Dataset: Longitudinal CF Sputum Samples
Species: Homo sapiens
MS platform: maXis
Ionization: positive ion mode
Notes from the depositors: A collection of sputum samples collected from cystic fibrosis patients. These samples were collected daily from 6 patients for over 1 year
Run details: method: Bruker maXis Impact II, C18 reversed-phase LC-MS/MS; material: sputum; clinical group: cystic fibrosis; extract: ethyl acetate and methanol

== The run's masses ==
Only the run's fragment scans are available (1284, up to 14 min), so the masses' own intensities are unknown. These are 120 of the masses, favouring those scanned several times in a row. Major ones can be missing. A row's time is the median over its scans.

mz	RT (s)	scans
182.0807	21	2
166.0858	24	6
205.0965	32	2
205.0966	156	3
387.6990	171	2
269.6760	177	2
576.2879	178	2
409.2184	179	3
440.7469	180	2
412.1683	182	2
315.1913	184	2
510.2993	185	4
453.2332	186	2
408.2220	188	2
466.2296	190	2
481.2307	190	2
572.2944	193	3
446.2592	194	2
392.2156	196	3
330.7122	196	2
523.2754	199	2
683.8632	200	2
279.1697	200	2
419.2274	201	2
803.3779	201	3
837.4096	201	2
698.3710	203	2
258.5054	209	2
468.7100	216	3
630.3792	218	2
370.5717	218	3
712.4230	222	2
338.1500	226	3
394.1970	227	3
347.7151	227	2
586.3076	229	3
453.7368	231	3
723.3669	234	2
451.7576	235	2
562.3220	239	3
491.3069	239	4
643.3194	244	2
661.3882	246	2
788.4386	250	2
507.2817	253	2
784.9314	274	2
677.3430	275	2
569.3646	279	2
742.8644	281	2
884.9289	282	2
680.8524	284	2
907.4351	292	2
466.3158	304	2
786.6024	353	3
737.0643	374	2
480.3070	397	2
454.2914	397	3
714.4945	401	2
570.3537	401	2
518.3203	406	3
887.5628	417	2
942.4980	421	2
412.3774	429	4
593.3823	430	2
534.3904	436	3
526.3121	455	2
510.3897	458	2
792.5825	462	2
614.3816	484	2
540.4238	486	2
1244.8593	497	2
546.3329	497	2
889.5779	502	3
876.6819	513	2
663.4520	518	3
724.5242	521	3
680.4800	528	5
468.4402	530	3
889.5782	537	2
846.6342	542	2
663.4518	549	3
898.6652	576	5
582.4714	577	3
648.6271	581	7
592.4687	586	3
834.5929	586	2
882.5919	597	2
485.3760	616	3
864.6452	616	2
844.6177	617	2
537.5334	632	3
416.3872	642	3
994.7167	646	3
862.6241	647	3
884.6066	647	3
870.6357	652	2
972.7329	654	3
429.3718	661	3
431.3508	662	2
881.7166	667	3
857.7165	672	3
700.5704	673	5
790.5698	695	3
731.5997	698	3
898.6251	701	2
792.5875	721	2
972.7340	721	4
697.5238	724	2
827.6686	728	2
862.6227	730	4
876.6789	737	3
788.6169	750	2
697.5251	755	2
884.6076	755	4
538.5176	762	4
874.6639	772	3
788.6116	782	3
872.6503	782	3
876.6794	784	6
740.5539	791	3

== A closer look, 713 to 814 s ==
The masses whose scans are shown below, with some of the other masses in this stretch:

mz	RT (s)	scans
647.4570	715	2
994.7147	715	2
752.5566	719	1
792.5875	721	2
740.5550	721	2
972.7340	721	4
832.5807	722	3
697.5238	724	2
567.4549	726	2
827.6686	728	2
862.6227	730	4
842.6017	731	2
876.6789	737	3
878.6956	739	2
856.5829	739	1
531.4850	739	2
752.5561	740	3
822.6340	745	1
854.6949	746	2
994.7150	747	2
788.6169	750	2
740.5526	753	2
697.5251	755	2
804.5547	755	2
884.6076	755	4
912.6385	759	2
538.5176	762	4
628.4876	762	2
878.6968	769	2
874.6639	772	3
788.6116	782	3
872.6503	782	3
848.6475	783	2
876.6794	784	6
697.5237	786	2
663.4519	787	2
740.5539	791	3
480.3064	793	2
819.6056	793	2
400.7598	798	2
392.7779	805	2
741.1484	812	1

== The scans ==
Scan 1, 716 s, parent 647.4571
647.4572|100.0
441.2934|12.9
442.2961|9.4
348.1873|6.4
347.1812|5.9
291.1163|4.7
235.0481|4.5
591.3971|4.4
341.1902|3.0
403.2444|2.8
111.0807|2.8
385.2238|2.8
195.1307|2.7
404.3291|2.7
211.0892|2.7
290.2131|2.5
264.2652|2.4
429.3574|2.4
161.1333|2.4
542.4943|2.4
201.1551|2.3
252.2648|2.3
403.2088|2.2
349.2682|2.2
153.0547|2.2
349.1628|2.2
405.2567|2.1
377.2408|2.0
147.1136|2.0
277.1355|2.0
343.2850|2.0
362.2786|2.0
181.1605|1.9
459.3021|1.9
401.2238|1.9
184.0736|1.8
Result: The ion is C42H64O3P+. A better scan would help confirm this.

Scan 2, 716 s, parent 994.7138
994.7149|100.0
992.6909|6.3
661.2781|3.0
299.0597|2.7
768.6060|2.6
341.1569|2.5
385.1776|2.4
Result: Best ion formula, uncertain: C54H101NNaO13+. Another ion of the same compound would help confirm this. Estimated probability 0.71.
Peak assignments:
- 299.0597 C9H15O11+
- 341.1569 C15H26NaO7+
- 994.7149 C54H101NNaO13+ (precursor)

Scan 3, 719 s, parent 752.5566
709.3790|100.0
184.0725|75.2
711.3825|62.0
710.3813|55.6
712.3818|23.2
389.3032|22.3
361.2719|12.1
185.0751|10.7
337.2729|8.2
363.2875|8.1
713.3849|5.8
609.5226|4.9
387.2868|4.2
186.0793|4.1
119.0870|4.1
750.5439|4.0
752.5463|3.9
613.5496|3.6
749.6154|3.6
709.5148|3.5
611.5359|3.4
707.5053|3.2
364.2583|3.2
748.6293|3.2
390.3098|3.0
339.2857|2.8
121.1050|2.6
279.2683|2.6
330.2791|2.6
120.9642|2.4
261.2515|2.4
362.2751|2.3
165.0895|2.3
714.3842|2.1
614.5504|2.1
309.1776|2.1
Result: Best ion formula, uncertain: C43H79NO7P+. Much of the strong signal is not assigned to this ion.

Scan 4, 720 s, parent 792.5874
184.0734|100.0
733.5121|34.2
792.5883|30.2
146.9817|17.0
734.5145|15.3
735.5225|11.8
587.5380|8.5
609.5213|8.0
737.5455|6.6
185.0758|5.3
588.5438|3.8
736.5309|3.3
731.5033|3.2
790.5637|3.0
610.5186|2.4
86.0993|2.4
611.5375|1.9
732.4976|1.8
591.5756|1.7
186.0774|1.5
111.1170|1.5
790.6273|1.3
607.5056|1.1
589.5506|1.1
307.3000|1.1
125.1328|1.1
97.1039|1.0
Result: Best ion formula, uncertain: C46H83NO7P+. A better scan would help confirm this. Estimated probability 0.77.
Peak assignments:
- 587.5380 C39H71O3+
- 733.5121 C43H74O7P+
- 737.5455 C43H78O7P+
- 792.5883 C46H83NO7P+ (precursor)

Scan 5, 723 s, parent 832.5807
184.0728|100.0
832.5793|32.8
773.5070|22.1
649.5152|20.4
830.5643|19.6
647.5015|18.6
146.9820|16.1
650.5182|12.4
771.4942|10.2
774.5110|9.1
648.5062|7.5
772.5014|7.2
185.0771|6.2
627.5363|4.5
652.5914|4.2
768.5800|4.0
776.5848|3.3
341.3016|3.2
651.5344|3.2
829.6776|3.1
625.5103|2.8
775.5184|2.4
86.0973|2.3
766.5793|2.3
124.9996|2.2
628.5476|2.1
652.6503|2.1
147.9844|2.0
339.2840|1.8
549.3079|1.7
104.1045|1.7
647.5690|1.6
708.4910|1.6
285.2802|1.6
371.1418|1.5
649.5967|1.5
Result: Best ion formula, uncertain: C46H84NNaO8P+. Estimated probability 0.61. Likely class: Glycerophospholipids.
Peak assignments:
- 146.9820 C2H5NaO4P+
- 773.5070 C43H75NaO8P+
- 832.5793 C46H84NNaO8P+ (precursor)

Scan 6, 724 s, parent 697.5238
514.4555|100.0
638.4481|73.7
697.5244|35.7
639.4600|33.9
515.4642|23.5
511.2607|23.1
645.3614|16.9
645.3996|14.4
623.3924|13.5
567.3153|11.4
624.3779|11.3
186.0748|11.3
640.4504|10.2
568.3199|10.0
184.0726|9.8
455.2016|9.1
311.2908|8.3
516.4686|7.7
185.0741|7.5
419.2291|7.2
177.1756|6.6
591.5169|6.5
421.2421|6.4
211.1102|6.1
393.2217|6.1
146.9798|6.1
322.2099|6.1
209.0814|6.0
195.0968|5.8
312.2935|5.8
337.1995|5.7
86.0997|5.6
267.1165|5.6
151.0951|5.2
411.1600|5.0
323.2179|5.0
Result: Best ion formula, uncertain: C37H75N2NaO6P+.

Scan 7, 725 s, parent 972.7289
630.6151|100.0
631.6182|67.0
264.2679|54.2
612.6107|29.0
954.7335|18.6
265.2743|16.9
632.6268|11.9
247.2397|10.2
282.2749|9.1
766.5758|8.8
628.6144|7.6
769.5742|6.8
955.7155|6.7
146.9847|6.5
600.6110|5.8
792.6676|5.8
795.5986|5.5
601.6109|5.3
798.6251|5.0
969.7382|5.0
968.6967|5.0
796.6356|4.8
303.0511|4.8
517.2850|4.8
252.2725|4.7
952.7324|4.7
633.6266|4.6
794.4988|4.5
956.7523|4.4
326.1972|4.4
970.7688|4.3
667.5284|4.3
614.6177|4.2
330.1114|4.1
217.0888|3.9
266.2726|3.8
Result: Probably Hex2Cer 42:2;O2, C54H101NO13, as [M+H]+. A better scan would help confirm this. Estimated probability 0.76.
Peak assignments:
- 264.2679 C18H34N+
- 330.1114 C21H16NO3+
- 517.2850 C22H45O13+
- 630.6151 C42H80NO2+
- 792.6676 C48H90NO7+
- 795.5986 C46H83O10+
- 798.6251 C42H88NO12+

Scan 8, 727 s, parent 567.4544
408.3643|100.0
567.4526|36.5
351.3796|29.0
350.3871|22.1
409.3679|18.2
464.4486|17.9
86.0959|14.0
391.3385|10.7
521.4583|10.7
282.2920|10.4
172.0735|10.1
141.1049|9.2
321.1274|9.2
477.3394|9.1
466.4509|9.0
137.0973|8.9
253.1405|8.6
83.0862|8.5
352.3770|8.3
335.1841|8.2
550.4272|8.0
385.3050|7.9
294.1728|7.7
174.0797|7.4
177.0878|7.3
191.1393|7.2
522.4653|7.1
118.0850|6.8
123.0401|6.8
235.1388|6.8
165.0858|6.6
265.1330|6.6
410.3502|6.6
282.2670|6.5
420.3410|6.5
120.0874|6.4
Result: Ion C33H63N2O3S+, likely [M+H]+ of C33H62N2O3S; structure open. Estimated probability 0.71. Likely class: Carboxylic acids and derivatives. A better scan would help confirm this.
Peak assignments:
- 83.0862 C6H11+
- 86.0959 C5H12N+
- 118.0850 C5H12NO2+
- 191.1393 C8H19N2O3+
- 391.3385 C26H47S+
- 408.3643 C26H50NS+
- 550.4272 C33H60NO3S+
- 567.4526 C33H63N2O3S+ (precursor)

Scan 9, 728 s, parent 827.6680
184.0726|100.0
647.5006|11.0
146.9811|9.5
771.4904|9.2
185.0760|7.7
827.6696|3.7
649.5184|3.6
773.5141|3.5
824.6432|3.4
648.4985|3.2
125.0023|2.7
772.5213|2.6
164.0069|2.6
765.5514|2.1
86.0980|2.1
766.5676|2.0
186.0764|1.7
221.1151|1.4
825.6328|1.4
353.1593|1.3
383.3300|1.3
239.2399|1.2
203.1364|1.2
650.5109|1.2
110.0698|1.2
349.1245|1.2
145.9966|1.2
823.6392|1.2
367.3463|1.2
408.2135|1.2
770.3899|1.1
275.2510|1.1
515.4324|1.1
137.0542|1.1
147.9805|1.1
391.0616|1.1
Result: A weak lead: PC O-40:3, C48H92NO7P, [M+H]+. The selected precursor is its M+1 isotope peak. Estimated probability 0.66.

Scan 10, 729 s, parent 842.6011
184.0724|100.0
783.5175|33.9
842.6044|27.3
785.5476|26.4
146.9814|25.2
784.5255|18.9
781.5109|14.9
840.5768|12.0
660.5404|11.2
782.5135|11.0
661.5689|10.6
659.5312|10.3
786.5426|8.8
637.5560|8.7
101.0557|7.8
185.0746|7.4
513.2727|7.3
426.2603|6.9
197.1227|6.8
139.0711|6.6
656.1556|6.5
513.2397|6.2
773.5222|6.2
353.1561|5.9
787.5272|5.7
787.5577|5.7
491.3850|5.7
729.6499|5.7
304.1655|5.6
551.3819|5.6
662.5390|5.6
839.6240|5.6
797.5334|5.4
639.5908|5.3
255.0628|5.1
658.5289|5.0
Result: Best ion formula, uncertain: C48H86NNaO7P+. Estimated probability 0.58.
Peak assignments:
- 146.9814 C2H5NaO4P+
- 513.2727 C28H43NaO5P+
- 551.3819 C30H57NaO5P+
- 784.5255 C44H76NNaO7P+
- 787.5577 C45H81NaO7P+
- 842.6044 C48H86NNaO7P+ (precursor)

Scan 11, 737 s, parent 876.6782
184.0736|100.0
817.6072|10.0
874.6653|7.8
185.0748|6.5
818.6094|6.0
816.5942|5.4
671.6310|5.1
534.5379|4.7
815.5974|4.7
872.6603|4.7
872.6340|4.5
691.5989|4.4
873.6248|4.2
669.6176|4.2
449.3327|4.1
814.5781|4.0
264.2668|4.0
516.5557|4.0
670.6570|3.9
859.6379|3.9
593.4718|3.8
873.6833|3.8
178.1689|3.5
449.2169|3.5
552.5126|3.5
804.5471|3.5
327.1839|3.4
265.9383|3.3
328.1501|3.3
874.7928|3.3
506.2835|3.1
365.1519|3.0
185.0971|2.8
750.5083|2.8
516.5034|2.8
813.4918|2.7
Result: Best ion formula, uncertain: C50H96NNaO7P+. Estimated probability 0.75.
Peak assignments:
- 669.6176 C45H81O3+
- 817.6072 C47H87NaO7P+

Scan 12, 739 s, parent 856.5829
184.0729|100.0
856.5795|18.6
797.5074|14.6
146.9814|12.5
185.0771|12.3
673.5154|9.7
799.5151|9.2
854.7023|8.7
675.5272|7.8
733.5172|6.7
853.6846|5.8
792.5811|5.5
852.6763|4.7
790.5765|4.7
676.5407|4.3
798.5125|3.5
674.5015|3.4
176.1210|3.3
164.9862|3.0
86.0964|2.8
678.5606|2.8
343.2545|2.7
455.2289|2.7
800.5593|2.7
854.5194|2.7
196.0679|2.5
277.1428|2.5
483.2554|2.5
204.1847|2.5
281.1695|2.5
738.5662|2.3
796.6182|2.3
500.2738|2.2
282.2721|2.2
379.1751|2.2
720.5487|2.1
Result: Ion C50H83NO8P+, likely [M+H]+ of C50H82NO8P; structure open. Estimated probability 0.84.
Peak assignments:
- 676.5407 C41H75NO4P+
- 797.5074 C47H74O8P+
- 856.5795 C50H83NO8P+ (precursor)

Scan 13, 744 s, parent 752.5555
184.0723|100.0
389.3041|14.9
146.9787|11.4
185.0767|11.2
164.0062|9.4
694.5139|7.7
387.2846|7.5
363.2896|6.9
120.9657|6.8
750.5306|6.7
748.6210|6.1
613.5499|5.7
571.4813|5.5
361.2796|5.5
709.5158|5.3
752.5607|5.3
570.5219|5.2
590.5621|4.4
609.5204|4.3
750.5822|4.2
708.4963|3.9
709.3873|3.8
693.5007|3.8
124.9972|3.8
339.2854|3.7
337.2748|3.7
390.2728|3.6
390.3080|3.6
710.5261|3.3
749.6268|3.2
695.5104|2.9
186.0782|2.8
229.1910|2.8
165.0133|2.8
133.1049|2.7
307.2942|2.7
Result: A weak lead: PE O-38:5, C43H78NO7P, [M+H]+. Estimated probability 0.64.
Peak assignments:
- 363.2896 C23H39O3+
- 389.3041 C25H41O3+
- 570.5219 C38H68NO2+
- 571.4813 C34H68O4P+
- 694.5139 C40H73NO6P+
- 709.5158 C41H74O7P+
- 752.5607 C43H79NO7P+ (precursor)

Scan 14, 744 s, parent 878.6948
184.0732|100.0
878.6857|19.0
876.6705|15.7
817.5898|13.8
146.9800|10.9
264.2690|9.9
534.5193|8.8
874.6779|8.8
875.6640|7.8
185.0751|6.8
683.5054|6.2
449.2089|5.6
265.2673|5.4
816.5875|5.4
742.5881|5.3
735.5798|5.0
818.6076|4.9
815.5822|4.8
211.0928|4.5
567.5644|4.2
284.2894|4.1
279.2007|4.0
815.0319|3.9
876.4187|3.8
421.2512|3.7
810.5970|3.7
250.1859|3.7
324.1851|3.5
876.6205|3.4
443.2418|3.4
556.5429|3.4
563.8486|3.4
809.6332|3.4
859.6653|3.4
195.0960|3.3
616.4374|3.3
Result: Probably PC O-44:5, C52H96NO7P, as [M+H]+. A better scan would help confirm this. Estimated probability 0.70.

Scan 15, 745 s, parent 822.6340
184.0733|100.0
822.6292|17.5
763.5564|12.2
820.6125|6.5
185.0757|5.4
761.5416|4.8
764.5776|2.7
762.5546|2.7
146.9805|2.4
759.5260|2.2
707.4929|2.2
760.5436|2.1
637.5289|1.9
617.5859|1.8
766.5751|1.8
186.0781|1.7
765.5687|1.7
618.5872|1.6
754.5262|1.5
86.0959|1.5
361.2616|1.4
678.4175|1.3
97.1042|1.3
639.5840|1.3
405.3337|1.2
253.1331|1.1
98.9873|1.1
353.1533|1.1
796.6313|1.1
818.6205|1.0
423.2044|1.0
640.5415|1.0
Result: Probably PC O-40:5, C48H88NO7P, as [M+H]+. A better scan would help confirm this. Estimated probability 0.81.

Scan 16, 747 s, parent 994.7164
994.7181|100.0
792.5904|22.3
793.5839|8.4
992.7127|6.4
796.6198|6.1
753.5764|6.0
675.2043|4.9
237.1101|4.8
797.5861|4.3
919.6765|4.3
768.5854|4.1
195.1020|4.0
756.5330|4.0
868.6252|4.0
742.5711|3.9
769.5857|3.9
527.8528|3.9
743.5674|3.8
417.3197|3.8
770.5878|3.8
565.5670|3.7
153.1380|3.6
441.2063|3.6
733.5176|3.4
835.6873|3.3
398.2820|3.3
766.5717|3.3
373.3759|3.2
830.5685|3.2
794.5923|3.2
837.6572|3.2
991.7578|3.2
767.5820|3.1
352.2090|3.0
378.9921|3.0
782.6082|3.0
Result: Best ion formula, uncertain: C54H101NNaO13+. Another ion of the same compound would help confirm this.

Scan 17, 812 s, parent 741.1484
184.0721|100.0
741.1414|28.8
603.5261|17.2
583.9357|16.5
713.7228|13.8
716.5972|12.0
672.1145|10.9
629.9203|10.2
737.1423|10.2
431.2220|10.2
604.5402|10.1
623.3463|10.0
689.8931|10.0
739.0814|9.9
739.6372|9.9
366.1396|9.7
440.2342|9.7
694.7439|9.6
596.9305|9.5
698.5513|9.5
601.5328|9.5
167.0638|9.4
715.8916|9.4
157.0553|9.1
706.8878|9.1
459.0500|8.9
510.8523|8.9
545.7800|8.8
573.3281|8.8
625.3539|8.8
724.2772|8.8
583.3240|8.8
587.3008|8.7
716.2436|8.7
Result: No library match. Formula candidates: C31H33O21+, score 0.08.

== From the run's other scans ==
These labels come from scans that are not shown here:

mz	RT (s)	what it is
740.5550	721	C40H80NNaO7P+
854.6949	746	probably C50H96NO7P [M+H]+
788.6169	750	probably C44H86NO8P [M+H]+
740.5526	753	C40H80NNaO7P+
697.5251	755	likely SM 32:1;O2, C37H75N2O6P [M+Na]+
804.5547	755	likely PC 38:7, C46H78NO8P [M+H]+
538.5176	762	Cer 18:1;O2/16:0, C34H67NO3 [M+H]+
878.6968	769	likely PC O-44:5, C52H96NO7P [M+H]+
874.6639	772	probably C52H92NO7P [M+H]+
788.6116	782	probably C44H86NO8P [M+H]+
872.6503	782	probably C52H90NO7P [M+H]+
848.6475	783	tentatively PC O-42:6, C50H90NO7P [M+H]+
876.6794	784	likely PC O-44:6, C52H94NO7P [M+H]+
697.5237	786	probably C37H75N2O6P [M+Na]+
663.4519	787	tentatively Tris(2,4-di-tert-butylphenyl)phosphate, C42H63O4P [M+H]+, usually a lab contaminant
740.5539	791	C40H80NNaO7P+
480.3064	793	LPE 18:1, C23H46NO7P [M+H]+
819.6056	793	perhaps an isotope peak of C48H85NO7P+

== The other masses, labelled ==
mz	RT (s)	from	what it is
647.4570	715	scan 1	probably C42H64O3P+
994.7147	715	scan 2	tentatively C54H101NNaO13+
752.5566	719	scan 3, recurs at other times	tentatively C43H79NO7P+ (the spectrum may be mixed) (perhaps background, or a peak's tail)
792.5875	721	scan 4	tentatively C46H83NO7P+
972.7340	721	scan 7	likely Hex2Cer 42:2;O2, C54H101NO13 [M+H]+
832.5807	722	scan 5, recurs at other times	tentatively C46H84NNaO8P+ (perhaps background, or a peak's tail)
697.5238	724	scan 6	tentatively C37H75N2NaO6P+
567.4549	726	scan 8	probably C33H62N2O3S [M+H]+
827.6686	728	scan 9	perhaps an isotope peak of C48H93NO7P+
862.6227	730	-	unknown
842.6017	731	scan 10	tentatively C48H86NNaO7P+
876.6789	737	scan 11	tentatively C50H96NNaO7P+
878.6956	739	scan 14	likely PC O-44:5, C52H96NO7P [M+H]+
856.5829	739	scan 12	probably C50H82NO8P [M+H]+
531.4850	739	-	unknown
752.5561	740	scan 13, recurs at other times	tentatively PE O-38:5, C43H78NO7P [M+H]+ (perhaps background, or a peak's tail)
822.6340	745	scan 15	likely PC O-40:5, C48H88NO7P [M+H]+
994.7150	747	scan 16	tentatively C54H101NNaO13+
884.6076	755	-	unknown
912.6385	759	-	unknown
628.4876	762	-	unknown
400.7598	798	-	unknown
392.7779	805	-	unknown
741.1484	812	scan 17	unknown